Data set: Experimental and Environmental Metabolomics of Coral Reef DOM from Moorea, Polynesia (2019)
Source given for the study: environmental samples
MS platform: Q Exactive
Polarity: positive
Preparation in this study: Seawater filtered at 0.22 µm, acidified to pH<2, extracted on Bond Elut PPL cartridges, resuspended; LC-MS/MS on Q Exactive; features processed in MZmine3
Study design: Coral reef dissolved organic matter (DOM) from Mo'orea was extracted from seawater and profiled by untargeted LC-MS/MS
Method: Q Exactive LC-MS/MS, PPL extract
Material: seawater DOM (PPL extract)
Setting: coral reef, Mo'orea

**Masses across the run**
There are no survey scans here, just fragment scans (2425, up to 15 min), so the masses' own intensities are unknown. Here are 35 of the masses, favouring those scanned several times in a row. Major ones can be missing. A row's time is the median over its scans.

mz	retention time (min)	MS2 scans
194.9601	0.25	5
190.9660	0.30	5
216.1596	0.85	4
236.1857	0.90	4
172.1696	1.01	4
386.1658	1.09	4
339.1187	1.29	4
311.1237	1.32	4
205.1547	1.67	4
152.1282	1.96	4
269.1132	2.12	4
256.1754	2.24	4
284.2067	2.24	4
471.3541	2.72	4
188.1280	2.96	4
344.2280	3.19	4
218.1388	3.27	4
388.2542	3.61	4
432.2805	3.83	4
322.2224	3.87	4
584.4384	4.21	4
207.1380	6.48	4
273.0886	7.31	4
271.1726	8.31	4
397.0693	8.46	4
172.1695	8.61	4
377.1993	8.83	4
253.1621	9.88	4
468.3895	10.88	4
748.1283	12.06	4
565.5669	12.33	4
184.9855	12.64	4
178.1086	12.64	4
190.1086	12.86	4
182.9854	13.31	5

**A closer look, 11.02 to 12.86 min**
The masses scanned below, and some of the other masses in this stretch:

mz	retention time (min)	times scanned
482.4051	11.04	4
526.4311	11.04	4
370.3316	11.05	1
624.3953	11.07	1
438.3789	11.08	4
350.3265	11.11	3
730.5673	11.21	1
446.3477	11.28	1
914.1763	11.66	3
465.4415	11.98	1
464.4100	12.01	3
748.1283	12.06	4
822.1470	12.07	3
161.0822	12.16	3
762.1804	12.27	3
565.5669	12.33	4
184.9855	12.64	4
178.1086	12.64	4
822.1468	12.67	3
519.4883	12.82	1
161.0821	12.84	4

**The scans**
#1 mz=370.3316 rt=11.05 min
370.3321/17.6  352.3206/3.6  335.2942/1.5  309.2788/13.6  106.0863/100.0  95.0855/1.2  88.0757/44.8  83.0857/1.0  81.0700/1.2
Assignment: [M+H]+ of FA 18:1 amide of diethanolamine, C22H43NO3. (p = 0.92).
Fragment ions: m/z 88.0757 C4H10NO+ | m/z 106.0863 C4H12NO2+ | m/z 309.2788 C20H37O2+ | m/z 370.3321 C22H44NO3+ precursor

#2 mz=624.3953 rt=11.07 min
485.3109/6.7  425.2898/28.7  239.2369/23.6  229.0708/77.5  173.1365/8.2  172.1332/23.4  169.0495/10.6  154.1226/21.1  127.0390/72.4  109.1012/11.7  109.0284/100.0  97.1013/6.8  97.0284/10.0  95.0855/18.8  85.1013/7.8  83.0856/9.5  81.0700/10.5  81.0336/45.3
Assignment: The ion is C30H58NO12+. (p = 1.00).
Fragment ions: m/z 81.0336 C5H5O+ | m/z 81.0700 C6H9+ | m/z 83.0856 C6H11+ | m/z 85.1013 C6H13+ | m/z 95.0855 C7H11+ | m/z 97.0284 C5H5O2+ | m/z 97.1013 C7H13+ | m/z 109.0284 C6H5O2+ | m/z 109.1012 C8H13+ | m/z 127.0390 C6H7O3+ | m/z 154.1226 C9H16NO+ | m/z 169.0495 C8H9O4+ | m/z 172.1332 C9H18NO2+ | m/z 229.0708 C10H13O6+ | m/z 239.2369 C16H31O+

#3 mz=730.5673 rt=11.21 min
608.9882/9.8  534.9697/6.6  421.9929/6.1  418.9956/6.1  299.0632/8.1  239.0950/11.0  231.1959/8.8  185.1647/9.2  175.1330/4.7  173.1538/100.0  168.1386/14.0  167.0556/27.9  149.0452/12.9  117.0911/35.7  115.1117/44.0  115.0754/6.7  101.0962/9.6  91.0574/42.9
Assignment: Likely formula C37H76O12 ([M+NH4]+, ion C37H80NO12+). (p = 0.91).
Chance of each structure for C37H76O12 [M+NH4]+: 0.16 CCCCOCC(C)OCC(C)OCC(C)OCC(C)OCC(C)OCC(C)OCC(C)OCC(C)OCC(C)OCC(C)OCC(C)O | 0.09 CCCCOC(C)COC(C)COC(C)COC(C)COC(C)COC(C)COC(C)COC(C)COC(C)COC(C)COC(C)CO | 0.75 not listed
Fragment ions: m/z 101.0962 C6H13O+ | m/z 115.0754 C6H11O2+ | m/z 115.1117 C7H15O+ | m/z 117.0911 C6H13O2+ | m/z 149.0452 C5H9O5+ | m/z 167.0556 C5H11O6+ | m/z 168.1386 C10H18NO+ | m/z 173.1538 C10H21O2+ | m/z 175.1330 C9H19O3+ | m/z 231.1959 C13H27O3+

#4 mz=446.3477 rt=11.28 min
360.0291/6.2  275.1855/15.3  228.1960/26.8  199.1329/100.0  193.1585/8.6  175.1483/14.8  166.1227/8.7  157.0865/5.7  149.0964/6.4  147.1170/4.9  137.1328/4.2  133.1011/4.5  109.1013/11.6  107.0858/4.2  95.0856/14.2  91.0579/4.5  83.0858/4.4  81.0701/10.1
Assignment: The ion is C24H48NO6+. (p = 0.96).
Fragment ions: m/z 81.0701 C6H9+ | m/z 83.0858 C6H11+ | m/z 95.0856 C7H11+ | m/z 107.0858 C8H11+ | m/z 109.1013 C8H13+ | m/z 133.1011 C10H13+ | m/z 137.1328 C10H17+ | m/z 147.1170 C11H15+ | m/z 149.0964 C10H13O+ | m/z 157.0865 C8H13O3+ | m/z 166.1227 C10H16NO+ | m/z 175.1483 C13H19+ | m/z 193.1585 C13H21O+ | m/z 199.1329 C11H19O3+ | m/z 228.1960 C13H26NO2+ | m/z 275.1855 C14H27O5+

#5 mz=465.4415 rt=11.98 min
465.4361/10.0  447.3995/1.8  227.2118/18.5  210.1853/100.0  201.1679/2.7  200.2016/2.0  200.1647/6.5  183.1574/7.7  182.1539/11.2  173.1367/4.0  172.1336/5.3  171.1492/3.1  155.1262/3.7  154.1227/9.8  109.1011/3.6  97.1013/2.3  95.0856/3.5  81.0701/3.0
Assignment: The ion is C29H57N2O2+. (p = 0.96).
Fragment ions: m/z 154.1227 C9H16NO+ | m/z 172.1336 C9H18NO2+ | m/z 182.1539 C11H20NO+ | m/z 200.1647 C11H22NO2+ | m/z 210.1853 C13H24NO+ | m/z 227.2118 C13H27N2O+ | m/z 465.4361 C29H57N2O2+ precursor

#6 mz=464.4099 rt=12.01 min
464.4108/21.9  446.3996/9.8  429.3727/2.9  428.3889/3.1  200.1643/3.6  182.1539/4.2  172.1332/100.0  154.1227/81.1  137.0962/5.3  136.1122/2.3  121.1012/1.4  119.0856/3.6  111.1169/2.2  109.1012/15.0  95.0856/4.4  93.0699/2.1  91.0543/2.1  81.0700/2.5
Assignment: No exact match. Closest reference: FA 20:1 amide of gamma-aminobutyric acid ([M+H]+ 396.3472), shifted by +68.0626 (+C5H8). That gives C29H53NO3 ([M+H]+). Treat the relationship as a lead only.
Fragment ions: m/z 81.0700 C6H9+ | m/z 93.0699 C7H9+ | m/z 95.0856 C7H11+ | m/z 109.1012 C8H13+ | m/z 111.1169 C8H15+ | m/z 121.1012 C9H13+ | m/z 154.1227 C9H16NO+ | m/z 172.1332 C9H18NO2+ | m/z 464.4108 C29H54NO3+ precursor

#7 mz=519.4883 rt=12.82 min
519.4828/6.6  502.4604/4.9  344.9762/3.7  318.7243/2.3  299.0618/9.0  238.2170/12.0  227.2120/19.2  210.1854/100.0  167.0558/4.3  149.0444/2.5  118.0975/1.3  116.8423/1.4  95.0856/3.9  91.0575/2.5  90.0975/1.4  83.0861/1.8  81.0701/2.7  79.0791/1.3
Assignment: The ion is C33H63N2O2+. (p = 0.97).
Fragment ions: m/z 210.1854 C13H24NO+ | m/z 227.2120 C13H27N2O+ | m/z 238.2170 C15H28NO+ | m/z 519.4828 C33H63N2O2+ precursor

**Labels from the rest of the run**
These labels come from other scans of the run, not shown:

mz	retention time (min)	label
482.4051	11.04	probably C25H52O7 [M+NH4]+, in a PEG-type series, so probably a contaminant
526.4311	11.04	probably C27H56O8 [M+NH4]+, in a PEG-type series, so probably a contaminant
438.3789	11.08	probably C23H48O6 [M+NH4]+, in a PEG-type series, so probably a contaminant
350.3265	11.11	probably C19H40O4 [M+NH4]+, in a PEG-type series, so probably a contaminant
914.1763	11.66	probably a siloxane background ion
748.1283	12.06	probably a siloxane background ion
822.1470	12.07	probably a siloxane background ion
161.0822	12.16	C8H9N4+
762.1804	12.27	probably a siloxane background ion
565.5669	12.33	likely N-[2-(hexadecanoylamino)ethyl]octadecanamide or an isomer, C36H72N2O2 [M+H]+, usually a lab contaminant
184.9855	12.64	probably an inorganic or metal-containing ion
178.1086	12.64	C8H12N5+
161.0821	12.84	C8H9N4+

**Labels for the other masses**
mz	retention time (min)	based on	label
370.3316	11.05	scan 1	FA 18:1 amide of diethanolamine, C22H43NO3 [M+H]+, usually a lab contaminant
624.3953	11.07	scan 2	C30H58NO12+
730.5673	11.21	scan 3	probably C37H76O12 [M+NH4]+
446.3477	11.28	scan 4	C24H48NO6+
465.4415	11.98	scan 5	C29H57N2O2+
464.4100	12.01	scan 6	probably C29H53NO3 [M+H]+
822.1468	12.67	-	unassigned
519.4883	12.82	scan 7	C33H63N2O2+